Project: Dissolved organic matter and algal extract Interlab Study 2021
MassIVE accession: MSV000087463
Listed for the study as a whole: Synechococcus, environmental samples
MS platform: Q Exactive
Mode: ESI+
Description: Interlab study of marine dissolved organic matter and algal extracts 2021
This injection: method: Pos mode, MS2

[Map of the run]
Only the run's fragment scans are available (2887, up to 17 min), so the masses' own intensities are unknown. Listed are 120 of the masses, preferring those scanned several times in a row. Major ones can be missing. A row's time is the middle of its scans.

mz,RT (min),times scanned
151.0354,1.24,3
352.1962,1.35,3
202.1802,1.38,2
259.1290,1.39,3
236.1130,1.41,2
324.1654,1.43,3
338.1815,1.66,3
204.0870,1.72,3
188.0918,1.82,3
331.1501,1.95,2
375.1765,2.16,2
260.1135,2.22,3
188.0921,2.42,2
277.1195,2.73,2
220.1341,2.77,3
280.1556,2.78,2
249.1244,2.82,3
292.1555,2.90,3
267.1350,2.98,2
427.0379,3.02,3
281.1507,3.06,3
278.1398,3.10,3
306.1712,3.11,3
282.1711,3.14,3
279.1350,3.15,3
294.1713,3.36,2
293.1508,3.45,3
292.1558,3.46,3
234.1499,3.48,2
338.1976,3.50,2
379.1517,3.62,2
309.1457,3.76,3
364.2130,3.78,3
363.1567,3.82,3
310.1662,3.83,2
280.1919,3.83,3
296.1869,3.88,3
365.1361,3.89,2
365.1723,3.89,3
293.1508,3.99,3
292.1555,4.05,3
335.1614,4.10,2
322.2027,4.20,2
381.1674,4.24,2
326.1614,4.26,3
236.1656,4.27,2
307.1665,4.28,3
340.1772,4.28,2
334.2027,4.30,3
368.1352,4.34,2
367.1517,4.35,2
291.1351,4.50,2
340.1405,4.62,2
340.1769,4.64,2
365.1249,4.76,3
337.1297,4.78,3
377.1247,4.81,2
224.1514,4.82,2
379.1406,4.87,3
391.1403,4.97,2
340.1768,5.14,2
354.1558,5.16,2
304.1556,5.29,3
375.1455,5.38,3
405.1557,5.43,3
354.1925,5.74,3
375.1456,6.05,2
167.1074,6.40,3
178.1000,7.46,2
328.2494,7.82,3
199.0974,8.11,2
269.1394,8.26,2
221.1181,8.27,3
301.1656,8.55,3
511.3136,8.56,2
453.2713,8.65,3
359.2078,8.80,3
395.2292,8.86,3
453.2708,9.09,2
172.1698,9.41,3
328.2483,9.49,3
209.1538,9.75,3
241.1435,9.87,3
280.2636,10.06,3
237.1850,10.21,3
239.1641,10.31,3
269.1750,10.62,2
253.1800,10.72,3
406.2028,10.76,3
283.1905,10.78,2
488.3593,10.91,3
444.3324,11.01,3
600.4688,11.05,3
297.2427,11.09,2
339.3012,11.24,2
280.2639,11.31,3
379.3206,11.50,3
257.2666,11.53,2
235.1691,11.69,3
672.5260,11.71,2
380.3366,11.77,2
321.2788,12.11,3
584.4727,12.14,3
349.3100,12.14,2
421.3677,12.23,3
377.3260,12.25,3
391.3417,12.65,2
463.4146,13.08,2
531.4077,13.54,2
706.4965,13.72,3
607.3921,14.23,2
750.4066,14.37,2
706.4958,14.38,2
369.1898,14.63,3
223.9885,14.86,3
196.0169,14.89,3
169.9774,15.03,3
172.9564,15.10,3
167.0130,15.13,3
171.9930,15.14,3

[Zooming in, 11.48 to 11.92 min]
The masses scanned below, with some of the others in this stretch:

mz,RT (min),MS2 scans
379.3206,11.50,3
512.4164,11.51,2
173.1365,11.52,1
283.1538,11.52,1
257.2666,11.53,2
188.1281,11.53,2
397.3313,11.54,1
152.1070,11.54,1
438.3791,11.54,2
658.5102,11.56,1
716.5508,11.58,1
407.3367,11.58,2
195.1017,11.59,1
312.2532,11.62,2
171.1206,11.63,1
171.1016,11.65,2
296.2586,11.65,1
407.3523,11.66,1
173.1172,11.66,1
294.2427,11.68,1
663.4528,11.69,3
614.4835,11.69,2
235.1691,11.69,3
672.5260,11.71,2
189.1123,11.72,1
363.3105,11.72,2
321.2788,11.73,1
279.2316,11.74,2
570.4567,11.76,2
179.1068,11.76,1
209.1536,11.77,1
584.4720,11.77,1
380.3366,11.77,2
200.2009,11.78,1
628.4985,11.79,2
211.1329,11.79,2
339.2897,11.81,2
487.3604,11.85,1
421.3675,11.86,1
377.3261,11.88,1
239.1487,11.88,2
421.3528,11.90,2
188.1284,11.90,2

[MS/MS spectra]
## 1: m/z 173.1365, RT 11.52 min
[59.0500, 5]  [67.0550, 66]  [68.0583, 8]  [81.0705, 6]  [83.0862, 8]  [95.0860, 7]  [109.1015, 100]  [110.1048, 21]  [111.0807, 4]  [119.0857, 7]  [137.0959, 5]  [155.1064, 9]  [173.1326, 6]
The ion is C9H18NO2+. What was isolated is the M+1 isotope of that ion.

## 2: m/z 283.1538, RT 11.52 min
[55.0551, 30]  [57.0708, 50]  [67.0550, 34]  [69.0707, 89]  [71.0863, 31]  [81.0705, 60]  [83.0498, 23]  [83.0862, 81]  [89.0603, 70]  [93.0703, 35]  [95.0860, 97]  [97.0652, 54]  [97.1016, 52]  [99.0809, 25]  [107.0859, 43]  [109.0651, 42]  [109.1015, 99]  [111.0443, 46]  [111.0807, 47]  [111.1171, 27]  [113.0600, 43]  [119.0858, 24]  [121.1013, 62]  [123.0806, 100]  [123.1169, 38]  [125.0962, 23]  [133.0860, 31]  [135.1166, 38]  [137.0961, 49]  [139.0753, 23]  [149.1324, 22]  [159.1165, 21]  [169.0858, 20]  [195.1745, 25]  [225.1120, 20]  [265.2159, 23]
Likely formula C15H22O5 ([M+H]+, ion C15H23O5+).
Annotated peaks: 55.0551: C4H7+; 57.0708: C4H9+; 67.0550: C5H7+; 69.0707: C5H9+; 71.0863: C5H11+; 81.0705: C6H9+; 83.0498: C5H7O+; 83.0862: C6H11+; 89.0603: C4H9O2+; 93.0703: C7H9+; 95.0860: C7H11+; 97.0652: C6H9O+; 97.1016: C7H13+; 99.0809: C6H11O+; 107.0859: C8H11+; 109.0651: C7H9O+; 109.1015: C8H13+; 111.0443: C6H7O2+; 111.0807: C7H11O+; 111.1171: C8H15+; 113.0600: C6H9O2+; 119.0858: C9H11+; 123.1169: C9H15+; 125.0962: C8H13O+; 135.1166: C10H15+; 139.0753: C8H11O2+; 149.1324: C11H17+; 159.1165: C12H15+; 169.0858: C9H13O3+; 195.1745: C13H23O+ (C2O4 lost); 225.1120: C12H17O4+ (C3H6O lost)

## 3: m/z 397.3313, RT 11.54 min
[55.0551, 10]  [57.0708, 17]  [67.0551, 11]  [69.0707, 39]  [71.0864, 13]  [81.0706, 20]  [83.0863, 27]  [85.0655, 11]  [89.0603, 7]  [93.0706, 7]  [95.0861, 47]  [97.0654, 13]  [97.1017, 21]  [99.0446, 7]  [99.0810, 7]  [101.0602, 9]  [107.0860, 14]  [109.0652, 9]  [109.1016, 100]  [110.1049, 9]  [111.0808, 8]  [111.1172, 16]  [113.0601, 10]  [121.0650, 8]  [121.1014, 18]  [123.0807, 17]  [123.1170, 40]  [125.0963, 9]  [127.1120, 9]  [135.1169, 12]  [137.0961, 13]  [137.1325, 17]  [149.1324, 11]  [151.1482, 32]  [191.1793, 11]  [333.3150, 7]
Likely formula C24H44O4 ([M+H]+, ion C24H45O4+).
Annotated peaks: 55.0551: C4H7+; 57.0708: C4H9+; 67.0551: C5H7+; 69.0707: C5H9+; 71.0864: C5H11+; 81.0706: C6H9+; 83.0863: C6H11+; 85.0655: C5H9O+; 93.0706: C7H9+; 95.0861: C7H11+; 97.0654: C6H9O+; 97.1017: C7H13+; 99.0446: C5H7O2+; 99.0810: C6H11O+; 101.0602: C5H9O2+; 107.0860: C8H11+; 109.0652: C7H9O+; 109.1016: C8H13+; 111.0808: C7H11O+; 111.1172: C8H15+; 113.0601: C6H9O2+; 121.0650: C8H9O+; 123.1170: C9H15+; 125.0963: C8H13O+; 127.1120: C8H15O+; 135.1169: C10H15+; 137.1325: C10H17+; 149.1324: C11H17+; 151.1482: C11H19+; 191.1793: C14H23+; 333.3150: C23H41O+ (CH2O2 + H2O lost)

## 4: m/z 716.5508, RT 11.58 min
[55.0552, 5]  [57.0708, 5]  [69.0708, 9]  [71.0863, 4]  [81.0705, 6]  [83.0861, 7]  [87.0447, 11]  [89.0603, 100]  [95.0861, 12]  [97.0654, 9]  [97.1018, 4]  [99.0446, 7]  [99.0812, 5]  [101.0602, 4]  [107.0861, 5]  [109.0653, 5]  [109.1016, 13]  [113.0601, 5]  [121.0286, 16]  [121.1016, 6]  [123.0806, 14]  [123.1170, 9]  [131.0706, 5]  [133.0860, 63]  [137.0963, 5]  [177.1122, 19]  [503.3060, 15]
Small ions: 89.0603 C4H9O2+, 87.0447 C4H7O2+, 83.0861 C6H11+, 69.0708 C5H9+, 55.0552 C4H7+.

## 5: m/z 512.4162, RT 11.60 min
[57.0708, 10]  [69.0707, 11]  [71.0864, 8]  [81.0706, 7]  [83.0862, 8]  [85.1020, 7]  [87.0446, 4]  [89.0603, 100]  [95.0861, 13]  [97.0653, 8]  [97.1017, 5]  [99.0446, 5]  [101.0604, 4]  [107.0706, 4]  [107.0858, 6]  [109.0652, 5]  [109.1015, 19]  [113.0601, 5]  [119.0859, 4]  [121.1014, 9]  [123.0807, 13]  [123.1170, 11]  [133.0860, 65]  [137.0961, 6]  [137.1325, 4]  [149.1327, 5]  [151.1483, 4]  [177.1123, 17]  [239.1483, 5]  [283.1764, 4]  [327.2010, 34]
Tentatively Dodecylheptaglycol, CCCCCCCCCCCCOCCOCCOCCOCCOCCOCCOCCO or a related isomer (C26H54O8, [M+NH4]+). Likely class: Organooxygen compounds. A better scan would help confirm this.
Annotated peaks: 57.0708: C4H9+; 69.0707: C5H9+; 71.0864: C5H11+; 81.0706: C6H9+; 83.0862: C6H11+; 85.1020: C6H13+; 87.0446: C4H7O2+; 89.0603: C4H9O2+; 95.0861: C7H11+; 97.0653: C6H9O+; 97.1017: C7H13+; 99.0446: C5H7O2+; 101.0604: C5H9O2+; 107.0706: C4H11O3+; 107.0858: C8H11+; 109.0652: C7H9O+; 109.1015: C8H13+; 113.0601: C6H9O2+; 119.0859: C9H11+; 123.1170: C9H15+; 137.1325: C10H17+; 149.1327: C11H17+; 151.1483: C11H19+; 177.1123: C8H17O4+; 239.1483: C10H23O6+; 283.1764: C12H27O7+; 327.2010: C14H31O8+

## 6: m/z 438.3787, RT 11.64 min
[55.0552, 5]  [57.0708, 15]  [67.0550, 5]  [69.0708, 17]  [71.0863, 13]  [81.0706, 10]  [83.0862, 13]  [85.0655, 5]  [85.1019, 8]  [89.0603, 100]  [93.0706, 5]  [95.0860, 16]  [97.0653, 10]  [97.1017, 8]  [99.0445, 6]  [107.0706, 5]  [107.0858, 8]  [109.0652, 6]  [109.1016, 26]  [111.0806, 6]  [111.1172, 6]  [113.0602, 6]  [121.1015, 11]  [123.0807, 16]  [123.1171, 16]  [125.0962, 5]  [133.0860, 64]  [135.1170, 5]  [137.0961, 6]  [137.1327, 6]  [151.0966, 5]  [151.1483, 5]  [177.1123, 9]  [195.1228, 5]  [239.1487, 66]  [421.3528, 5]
Likely formula C23H48O6 ([M+NH4]+, ion C23H52NO6+). Likely class: Organooxygen compounds. A better scan would help confirm this.
Annotated peaks: 55.0552: C4H7+; 57.0708: C4H9+; 67.0550: C5H7+; 69.0708: C5H9+; 71.0863: C5H11+; 81.0706: C6H9+; 83.0862: C6H11+; 85.0655: C5H9O+; 85.1019: C6H13+; 93.0706: C7H9+; 95.0860: C7H11+; 97.0653: C6H9O+; 97.1017: C7H13+; 99.0445: C5H7O2+; 107.0706: C4H11O3+; 107.0858: C8H11+; 109.0652: C7H9O+; 109.1016: C8H13+; 111.0806: C7H11O+; 111.1172: C8H15+; 113.0602: C6H9O2+; 123.1171: C9H15+; 125.0962: C8H13O+; 135.1170: C10H15+; 137.1327: C10H17+; 151.0966: C6H15O4+; 151.1483: C11H19+; 195.1228: C8H19O5+; 239.1487: C10H23O6+; 421.3528: C23H49O6+ (NH3 lost)
Structure candidates for C23H48O6 [M+NH4]+, most likely first: 2-[2-[2-[2-(2-tridecoxyethoxy)ethoxy]ethoxy]ethoxy]ethanol, CCCCCCCCCCCCCOCCOCCOCCOCCOCCO, p=17%; CCCCCCCCCCCC(C)OCCOCCOCCOCCOCCO (in silico), p=4%; none of these, p=79%

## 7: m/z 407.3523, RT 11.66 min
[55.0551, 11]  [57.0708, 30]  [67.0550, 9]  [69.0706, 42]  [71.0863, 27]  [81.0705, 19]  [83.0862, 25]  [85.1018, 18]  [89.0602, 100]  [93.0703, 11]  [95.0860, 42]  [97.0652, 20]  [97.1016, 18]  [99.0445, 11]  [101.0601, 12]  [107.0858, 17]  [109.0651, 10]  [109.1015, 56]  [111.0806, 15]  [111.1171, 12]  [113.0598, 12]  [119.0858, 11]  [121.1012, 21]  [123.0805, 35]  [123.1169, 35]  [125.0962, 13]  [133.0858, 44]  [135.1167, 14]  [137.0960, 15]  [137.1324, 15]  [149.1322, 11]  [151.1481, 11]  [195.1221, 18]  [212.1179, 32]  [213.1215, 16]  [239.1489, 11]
Likely formula C26H46O3 ([M+H]+, ion C26H47O3+).
Annotated peaks: 55.0551: C4H7+; 57.0708: C4H9+; 67.0550: C5H7+; 69.0706: C5H9+; 71.0863: C5H11+; 81.0705: C6H9+; 83.0862: C6H11+; 85.1018: C6H13+; 93.0703: C7H9+; 95.0860: C7H11+; 97.0652: C6H9O+; 97.1016: C7H13+; 99.0445: C5H7O2+; 101.0601: C5H9O2+; 107.0858: C8H11+; 109.0651: C7H9O+; 109.1015: C8H13+; 111.0806: C7H11O+; 111.1171: C8H15+; 113.0598: C6H9O2+; 119.0858: C9H11+; 123.1169: C9H15+; 125.0962: C8H13O+; 135.1167: C10H15+; 137.1324: C10H17+; 149.1322: C11H17+; 151.1481: C11H19+

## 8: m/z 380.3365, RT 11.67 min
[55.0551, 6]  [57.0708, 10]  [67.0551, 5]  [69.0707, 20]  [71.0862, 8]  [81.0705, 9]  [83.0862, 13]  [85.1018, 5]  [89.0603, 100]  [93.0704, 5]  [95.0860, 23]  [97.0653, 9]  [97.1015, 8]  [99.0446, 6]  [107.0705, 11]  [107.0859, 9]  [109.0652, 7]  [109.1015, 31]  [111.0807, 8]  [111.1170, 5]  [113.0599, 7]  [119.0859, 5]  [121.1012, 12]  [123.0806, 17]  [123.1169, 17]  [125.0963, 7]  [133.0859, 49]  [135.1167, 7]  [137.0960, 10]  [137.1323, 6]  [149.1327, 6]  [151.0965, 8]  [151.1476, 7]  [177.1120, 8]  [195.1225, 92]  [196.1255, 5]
Likely 3,6,9,12-Tetraoxatetracosan-1-ol, CCCCCCCCCCCCOCCOCCOCCOCCO or a close isomer (C20H42O5, [M+NH4]+). Likely class: Organooxygen compounds.
Annotated peaks: 55.0551: C4H7+; 57.0708: C4H9+; 67.0551: C5H7+; 69.0707: C5H9+; 71.0862: C5H11+; 81.0705: C6H9+; 83.0862: C6H11+; 85.1018: C6H13+; 93.0704: C7H9+; 95.0860: C7H11+; 97.0653: C6H9O+; 97.1015: C7H13+; 99.0446: C5H7O2+; 107.0705: C4H11O3+; 107.0859: C8H11+; 109.0652: C7H9O+; 109.1015: C8H13+; 111.0807: C7H11O+; 111.1170: C8H15+; 113.0599: C6H9O2+; 119.0859: C9H11+; 123.1169: C9H15+; 125.0963: C8H13O+; 135.1167: C10H15+; 137.1323: C10H17+; 149.1327: C11H17+; 151.0965: C6H15O4+; 151.1476: C11H19+; 195.1225: C8H19O5+
Structure candidates for C20H42O5 [M+NH4]+, most likely first: 3,6,9,12-Tetraoxatetracosan-1-ol, CCCCCCCCCCCCOCCOCCOCCOCCO, p=42%; none of these, p=58%

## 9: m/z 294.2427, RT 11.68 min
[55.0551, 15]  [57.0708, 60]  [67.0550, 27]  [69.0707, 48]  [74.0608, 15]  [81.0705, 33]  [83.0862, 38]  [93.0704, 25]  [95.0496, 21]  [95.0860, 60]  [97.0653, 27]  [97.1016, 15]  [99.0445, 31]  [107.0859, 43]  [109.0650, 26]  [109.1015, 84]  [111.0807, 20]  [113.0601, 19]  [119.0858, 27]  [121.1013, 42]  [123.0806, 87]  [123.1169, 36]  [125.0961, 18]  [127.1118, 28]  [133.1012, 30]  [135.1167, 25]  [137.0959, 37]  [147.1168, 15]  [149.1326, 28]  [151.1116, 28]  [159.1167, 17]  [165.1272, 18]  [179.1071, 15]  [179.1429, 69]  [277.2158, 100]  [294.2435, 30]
Ion formula probably C18H32NO2+.
Annotated peaks: 55.0551: C4H7+; 57.0708: C4H9+; 67.0550: C5H7+; 69.0707: C5H9+; 74.0608: C3H8NO+; 81.0705: C6H9+; 83.0862: C6H11+; 93.0704: C7H9+; 95.0496: C6H7O+; 95.0860: C7H11+; 97.0653: C6H9O+; 97.1016: C7H13+; 99.0445: C5H7O2+; 107.0859: C8H11+; 109.0650: C7H9O+; 109.1015: C8H13+; 111.0807: C7H11O+; 113.0601: C6H9O2+; 119.0858: C9H11+; 123.1169: C9H15+; 125.0961: C8H13O+; 127.1118: C8H15O+; 135.1167: C10H15+; 147.1168: C11H15+; 149.1326: C11H17+; 151.1116: C10H15O+; 159.1167: C12H15+; 165.1272: C11H17O+; 179.1071: C11H15O2+; 179.1429: C12H19O+; 277.2158: C18H29O2+ (NH3 lost); 294.2435: precursor

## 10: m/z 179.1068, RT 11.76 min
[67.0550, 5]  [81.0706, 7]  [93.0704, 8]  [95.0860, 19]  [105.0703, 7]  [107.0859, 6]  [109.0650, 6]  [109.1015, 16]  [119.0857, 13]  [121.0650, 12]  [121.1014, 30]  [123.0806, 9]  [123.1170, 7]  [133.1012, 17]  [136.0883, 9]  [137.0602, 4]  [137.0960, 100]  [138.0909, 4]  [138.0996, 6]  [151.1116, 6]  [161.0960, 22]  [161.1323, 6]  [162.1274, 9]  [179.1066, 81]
The ion is C11H15O2+. Likely class: Organooxygen compounds.
Annotated peaks: 67.0550: C5H7+; 81.0706: C6H9+ (C5H6O2 lost); 93.0704: C7H9+ (C4H6O2 lost); 95.0860: C7H11+ (C4H4O2 lost); 105.0703: C8H9+ (C3H6O2 lost); 107.0859: C8H11+ (C3H4O2 lost); 109.0650: C7H9O+ (C4H6O lost); 109.1015: C8H13+ (C3H2O2 lost); 119.0857: C9H11+ (C2H4O2 lost); 121.0650: C8H9O+ (C3H6O lost); 123.1170: C9H15+ (C2O2 lost); 137.0602: C8H9O2+ (C3H6 lost); 151.1116: C10H15O+ (CO lost); 161.0960: C11H13O+ (H2O lost); 179.1066: precursor

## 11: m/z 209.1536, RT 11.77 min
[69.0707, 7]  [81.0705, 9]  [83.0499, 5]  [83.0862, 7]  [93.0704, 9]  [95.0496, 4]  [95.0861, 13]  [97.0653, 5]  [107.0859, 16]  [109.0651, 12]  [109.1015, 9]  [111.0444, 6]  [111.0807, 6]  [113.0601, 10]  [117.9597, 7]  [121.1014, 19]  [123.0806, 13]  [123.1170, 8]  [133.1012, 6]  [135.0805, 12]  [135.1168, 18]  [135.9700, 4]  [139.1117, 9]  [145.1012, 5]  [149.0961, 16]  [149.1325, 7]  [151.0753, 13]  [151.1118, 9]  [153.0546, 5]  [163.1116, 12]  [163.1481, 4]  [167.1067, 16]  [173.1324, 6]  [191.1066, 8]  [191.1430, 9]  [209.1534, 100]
The ion is C13H21O2+.
Annotated peaks: 69.0707: C5H9+; 81.0705: C6H9+; 83.0499: C5H7O+; 83.0862: C6H11+; 93.0704: C7H9+; 95.0496: C6H7O+; 95.0861: C7H11+; 97.0653: C6H9O+; 107.0859: C8H11+; 109.0651: C7H9O+; 109.1015: C8H13+; 111.0444: C6H7O2+ (C7H14 lost); 111.0807: C7H11O+ (C6H10O lost); 113.0601: C6H9O2+ (C7H12 lost); 123.1170: C9H15+ (C4H6O2 lost); 135.0805: C9H11O+ (C4H10O lost); 135.1168: C10H15+ (C3H6O2 lost); 139.1117: C9H15O+ (C4H6O lost); 145.1012: C11H13+; 149.0961: C10H13O+ (C3H8O lost); 149.1325: C11H17+ (C2H4O2 lost); 151.0753: C9H11O2+ (C4H10 lost); 151.1118: C10H15O+ (C3H6O lost); 163.1116: C11H15O+ (C2H6O lost); 163.1481: C12H19+ (CH2O2 lost); 167.1067: C10H15O2+ (C3H6 lost); 173.1324: C13H17+ (2 H2O lost); 191.1430: C13H19O+ (H2O lost); 209.1534: precursor

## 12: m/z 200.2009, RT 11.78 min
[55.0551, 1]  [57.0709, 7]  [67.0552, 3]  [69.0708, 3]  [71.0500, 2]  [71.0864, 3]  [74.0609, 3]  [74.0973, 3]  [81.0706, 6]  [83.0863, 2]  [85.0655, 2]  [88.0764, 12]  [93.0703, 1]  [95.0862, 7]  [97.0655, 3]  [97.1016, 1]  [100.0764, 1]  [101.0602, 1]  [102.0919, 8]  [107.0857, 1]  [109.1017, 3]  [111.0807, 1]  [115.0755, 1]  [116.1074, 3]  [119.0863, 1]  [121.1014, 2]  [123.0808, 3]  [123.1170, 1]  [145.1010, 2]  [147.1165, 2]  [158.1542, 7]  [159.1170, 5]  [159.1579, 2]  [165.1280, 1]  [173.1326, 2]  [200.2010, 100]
Likely formula C12H25NO ([M+H]+, ion C12H26NO+).
Annotated peaks: 55.0551: C4H7+; 57.0709: C4H9+; 67.0552: C5H7+; 69.0708: C5H9+; 71.0500: C4H7O+; 71.0864: C5H11+; 74.0609: C3H8NO+; 74.0973: C4H12N+; 81.0706: C6H9+; 83.0863: C6H11+; 85.0655: C5H9O+; 88.0764: C4H10NO+; 93.0703: C7H9+; 95.0862: C7H11+; 97.0655: C6H9O+; 97.1016: C7H13+; 100.0764: C5H10NO+; 102.0919: C5H12NO+ (C7H14 lost); 107.0857: C8H11+; 109.1017: C8H13+; 116.1074: C6H14NO+ (C6H12 lost); 123.1170: C9H15+; 158.1542: C9H20NO+ (C3H6 lost); 200.2010: precursor
Structure candidates for C12H25NO [M+H]+, most likely first: Dodecanamide, CCCCCCCCCCCC(N)=O, p=18%; none of these, p=82%

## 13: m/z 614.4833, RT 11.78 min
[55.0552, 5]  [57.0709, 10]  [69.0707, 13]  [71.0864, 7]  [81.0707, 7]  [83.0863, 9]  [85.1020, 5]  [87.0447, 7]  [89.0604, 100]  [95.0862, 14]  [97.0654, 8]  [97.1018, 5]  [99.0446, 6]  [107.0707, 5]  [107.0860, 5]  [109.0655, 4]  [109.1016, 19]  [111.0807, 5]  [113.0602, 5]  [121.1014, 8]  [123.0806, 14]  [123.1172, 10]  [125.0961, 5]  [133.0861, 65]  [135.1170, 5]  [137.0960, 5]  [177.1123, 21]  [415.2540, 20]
Ion formula probably C31H68NO10+.
Annotated peaks: 55.0552: C4H7+; 57.0709: C4H9+; 69.0707: C5H9+; 71.0864: C5H11+; 81.0707: C6H9+; 83.0863: C6H11+; 85.1020: C6H13+; 87.0447: C4H7O2+; 89.0604: C4H9O2+; 95.0862: C7H11+; 97.0654: C6H9O+; 97.1018: C7H13+; 99.0446: C5H7O2+; 107.0707: C4H11O3+; 107.0860: C8H11+; 109.0655: C7H9O+; 109.1016: C8H13+; 111.0807: C7H11O+; 113.0602: C6H9O2+; 123.1172: C9H15+; 125.0961: C8H13O+; 135.1170: C10H15+; 177.1123: C8H17O4+; 415.2540: C18H39O10+
Structure candidates for C31H64O10 [M+NH4]+, most likely first: CCCCCCCCCCCCCOCCOCCOCCOCCOCCOCCOCCOCCOCCO, p=38%; none of these, p=62%

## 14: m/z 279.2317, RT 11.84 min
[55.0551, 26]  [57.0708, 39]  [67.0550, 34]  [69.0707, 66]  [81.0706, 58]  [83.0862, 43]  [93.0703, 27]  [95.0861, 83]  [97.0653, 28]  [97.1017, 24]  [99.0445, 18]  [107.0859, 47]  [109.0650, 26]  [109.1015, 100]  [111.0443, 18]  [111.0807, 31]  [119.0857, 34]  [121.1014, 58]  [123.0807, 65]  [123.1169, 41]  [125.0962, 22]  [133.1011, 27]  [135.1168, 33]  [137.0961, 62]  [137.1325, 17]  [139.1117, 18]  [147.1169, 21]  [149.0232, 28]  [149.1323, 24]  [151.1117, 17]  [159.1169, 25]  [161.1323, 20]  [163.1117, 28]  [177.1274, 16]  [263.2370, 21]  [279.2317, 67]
The ion is C18H31O2+. Possibly formed in the source.
Annotated peaks: 55.0551: C4H7+; 57.0708: C4H9+; 67.0550: C5H7+; 69.0707: C5H9+; 81.0706: C6H9+; 83.0862: C6H11+; 93.0703: C7H9+; 95.0861: C7H11+; 97.0653: C6H9O+; 97.1017: C7H13+; 99.0445: C5H7O2+; 107.0859: C8H11+; 109.0650: C7H9O+; 109.1015: C8H13+; 111.0443: C6H7O2+; 111.0807: C7H11O+; 119.0857: C9H11+; 123.1169: C9H15+; 125.0962: C8H13O+; 135.1168: C10H15+; 137.1325: C10H17+; 139.1117: C9H15O+; 147.1169: C11H15+; 149.1323: C11H17+; 151.1117: C10H15O+; 161.1323: C12H17+; 163.1117: C11H15O+; 177.1274: C12H17O+; 279.2317: precursor

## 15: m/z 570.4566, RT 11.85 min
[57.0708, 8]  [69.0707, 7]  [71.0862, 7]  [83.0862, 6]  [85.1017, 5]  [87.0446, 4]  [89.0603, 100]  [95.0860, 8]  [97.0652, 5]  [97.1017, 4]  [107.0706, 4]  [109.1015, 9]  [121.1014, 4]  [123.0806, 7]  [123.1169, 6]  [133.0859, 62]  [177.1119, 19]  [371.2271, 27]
Likely formula C29H60O9 ([M+NH4]+, ion C29H64NO9+). Likely class: Organooxygen compounds.
Annotated peaks: 57.0708: C4H9+; 69.0707: C5H9+; 71.0862: C5H11+; 83.0862: C6H11+; 85.1017: C6H13+; 87.0446: C4H7O2+; 89.0603: C4H9O2+; 95.0860: C7H11+; 97.0652: C6H9O+; 97.1017: C7H13+; 107.0706: C4H11O3+; 109.1015: C8H13+; 123.1169: C9H15+; 177.1119: C8H17O4+; 371.2271: C16H35O9+
Structure candidates for C29H60O9 [M+NH4]+, most likely first: CCCCCCCCCCCCCOCCOCCOCCOCCOCCOCCOCCOCCO, p=22%; CCCCCCCCCCCC(C)OCCOCCOCCOCCOCCOCCOCCOCCO, p=15%; none of these, p=63%

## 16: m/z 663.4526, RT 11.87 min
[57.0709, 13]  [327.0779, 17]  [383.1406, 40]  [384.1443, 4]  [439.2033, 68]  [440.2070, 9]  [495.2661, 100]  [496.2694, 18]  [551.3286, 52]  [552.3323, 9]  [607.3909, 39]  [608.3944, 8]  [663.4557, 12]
[M+H]+ of Tris(2,4-di-tert-butylphenyl)phosphate (C42H63O4P); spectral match. CC(C)(C)c1ccc(OP(=O)(Oc2ccc(C(C)(C)C)cc2C(C)(C)C)Oc2ccc(C(C)(C)C)cc2C(C)(C)C)c(C(C)(C)C)c1 Isomers are not excluded. Compound class: Organic acids and derivatives > Organic phosphoric acids and derivatives.
Annotated peaks: 327.0779: C18H16O4P+; 383.1406: C22H24O4P+; 439.2033: C26H32O4P+; 495.2661: C30H40O4P+; 551.3286: C34H48O4P+; 607.3909: C38H56O4P+ (C4H8 lost); 663.4557: precursor

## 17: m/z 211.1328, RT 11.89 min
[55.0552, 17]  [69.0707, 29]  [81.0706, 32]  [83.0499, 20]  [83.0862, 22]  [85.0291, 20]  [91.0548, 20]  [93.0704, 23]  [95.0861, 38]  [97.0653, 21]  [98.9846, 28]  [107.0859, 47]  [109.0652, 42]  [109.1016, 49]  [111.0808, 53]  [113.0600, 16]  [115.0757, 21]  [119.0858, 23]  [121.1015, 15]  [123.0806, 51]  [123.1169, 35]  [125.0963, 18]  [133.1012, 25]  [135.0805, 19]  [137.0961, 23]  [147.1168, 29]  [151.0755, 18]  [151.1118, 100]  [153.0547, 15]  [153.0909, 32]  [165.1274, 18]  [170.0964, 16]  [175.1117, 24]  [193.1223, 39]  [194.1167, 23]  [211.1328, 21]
Likely formula C12H18O3 ([M+H]+, ion C12H19O3+).
Annotated peaks: 55.0552: C4H7+; 69.0707: C5H9+; 81.0706: C6H9+; 83.0499: C5H7O+; 83.0862: C6H11+; 85.0291: C4H5O2+; 91.0548: C7H7+; 93.0704: C7H9+; 95.0861: C7H11+; 97.0653: C6H9O+; 107.0859: C8H11+; 109.0652: C7H9O+; 109.1016: C8H13+; 111.0808: C7H11O+; 113.0600: C6H9O2+ (C6H10O lost); 115.0757: C6H11O2+ (C6H8O lost); 119.0858: C9H11+ (C3H8O3 lost); 123.1169: C9H15+ (C3H4O3 lost); 125.0963: C8H13O+ (C4H6O2 lost); 135.0805: C9H11O+ (C3H8O2 lost); 147.1168: C11H15+ (CH2O2 + H2O lost); 151.0755: C9H11O2+ (C3H8O lost); 151.1118: C10H15O+ (C2H4O2 lost); 153.0547: C8H9O3+ (C4H10 lost); 153.0909: C9H13O2+ (C3H6O lost); 165.1274: C11H17O+ (CH2O2 lost); 175.1117: C12H15O+ (2 H2O lost); 193.1223: C12H17O2+ (H2O lost); 211.1328: precursor

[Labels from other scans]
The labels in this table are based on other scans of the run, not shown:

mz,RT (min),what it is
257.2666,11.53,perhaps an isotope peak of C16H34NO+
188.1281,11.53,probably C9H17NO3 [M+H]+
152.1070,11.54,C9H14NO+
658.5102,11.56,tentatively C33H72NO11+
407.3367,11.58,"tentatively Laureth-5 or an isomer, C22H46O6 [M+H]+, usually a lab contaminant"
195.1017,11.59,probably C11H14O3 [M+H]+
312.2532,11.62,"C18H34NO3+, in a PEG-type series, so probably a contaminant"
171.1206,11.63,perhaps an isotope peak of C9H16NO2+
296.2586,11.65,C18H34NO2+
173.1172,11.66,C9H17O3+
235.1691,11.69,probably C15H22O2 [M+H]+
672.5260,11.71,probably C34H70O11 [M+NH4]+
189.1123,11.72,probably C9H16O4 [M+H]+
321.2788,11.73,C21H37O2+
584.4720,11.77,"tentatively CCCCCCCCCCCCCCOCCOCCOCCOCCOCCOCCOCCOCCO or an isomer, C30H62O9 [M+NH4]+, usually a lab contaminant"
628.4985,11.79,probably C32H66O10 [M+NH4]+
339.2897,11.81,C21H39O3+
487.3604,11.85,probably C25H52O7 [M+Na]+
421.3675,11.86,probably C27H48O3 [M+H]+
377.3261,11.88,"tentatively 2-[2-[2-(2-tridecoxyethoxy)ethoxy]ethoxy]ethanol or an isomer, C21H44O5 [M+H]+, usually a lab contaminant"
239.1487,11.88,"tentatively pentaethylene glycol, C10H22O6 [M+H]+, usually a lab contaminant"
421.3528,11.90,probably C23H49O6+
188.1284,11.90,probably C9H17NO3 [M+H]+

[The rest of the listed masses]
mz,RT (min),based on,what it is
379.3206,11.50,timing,probably [M+H-H2O]+ of the molecule that gives 397.3313 (C24H44O4)
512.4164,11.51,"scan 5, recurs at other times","tentatively Dodecylheptaglycol or an isomer, C26H54O8 [M+NH4]+, usually a lab contaminant (perhaps background, or a peak's tail)"
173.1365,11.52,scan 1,perhaps an isotope peak of C9H18NO2+
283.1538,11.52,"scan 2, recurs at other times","probably C15H22O5 [M+H]+ (perhaps background, or a peak's tail)"
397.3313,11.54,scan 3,probably C24H44O4 [M+H]+
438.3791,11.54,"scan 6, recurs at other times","probably C23H48O6 [M+NH4]+ (perhaps background, or a peak's tail)"
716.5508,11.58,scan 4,not assigned
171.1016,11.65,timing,probably [M+H-H2O]+ of the molecule that gives 189.1123 (C9H16O4)
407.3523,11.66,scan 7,probably C26H46O3 [M+H]+
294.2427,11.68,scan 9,tentatively C18H32NO2+
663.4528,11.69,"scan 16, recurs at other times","putatively Tris(2,4-di-tert-butylphenyl)phosphate, C42H63O4P [M+H]+, usually a lab contaminant (perhaps background, or a peak's tail)"
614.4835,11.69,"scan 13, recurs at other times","tentatively C31H68NO10+ (perhaps background, or a peak's tail)"
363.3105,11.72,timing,"probably [M+H]+ of the molecule that gives 380.3366 (likely 3,6,9,12-Tetraoxatetracosan-1-ol or an isomer), usually a lab contaminant"
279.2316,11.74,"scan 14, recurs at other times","C18H31O2+ (perhaps background, or a peak's tail)"
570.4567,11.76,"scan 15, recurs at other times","probably C29H60O9 [M+NH4]+ (perhaps background, or a peak's tail)"
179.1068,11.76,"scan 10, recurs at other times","C11H15O2+ (perhaps background, or a peak's tail)"
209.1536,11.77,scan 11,C13H21O2+
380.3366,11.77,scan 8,"likely 3,6,9,12-Tetraoxatetracosan-1-ol or an isomer, C20H42O5 [M+NH4]+, usually a lab contaminant"
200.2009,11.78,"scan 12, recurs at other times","probably C12H25NO [M+H]+ (perhaps background, or a peak's tail)"
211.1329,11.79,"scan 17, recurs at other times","probably C12H18O3 [M+H]+ (perhaps background, or a peak's tail)"

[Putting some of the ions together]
- At 11.54 min, 2 masses probably come from one molecule, C24H44O4: 397.3313 [M+H]+ and 379.3206 [M+H-H2O]+.
- At 11.72 min, 2 masses probably come from one molecule, C9H16O4: 189.1123 [M+H]+ and 171.1016 [M+H-H2O]+.
- At 11.77 min, 2 masses probably come from one molecule, likely 3,6,9,12-Tetraoxatetracosan-1-ol or an isomer (C20H42O5), usually a lab contaminant: 380.3366 [M+NH4]+ and 363.3105 [M+H]+.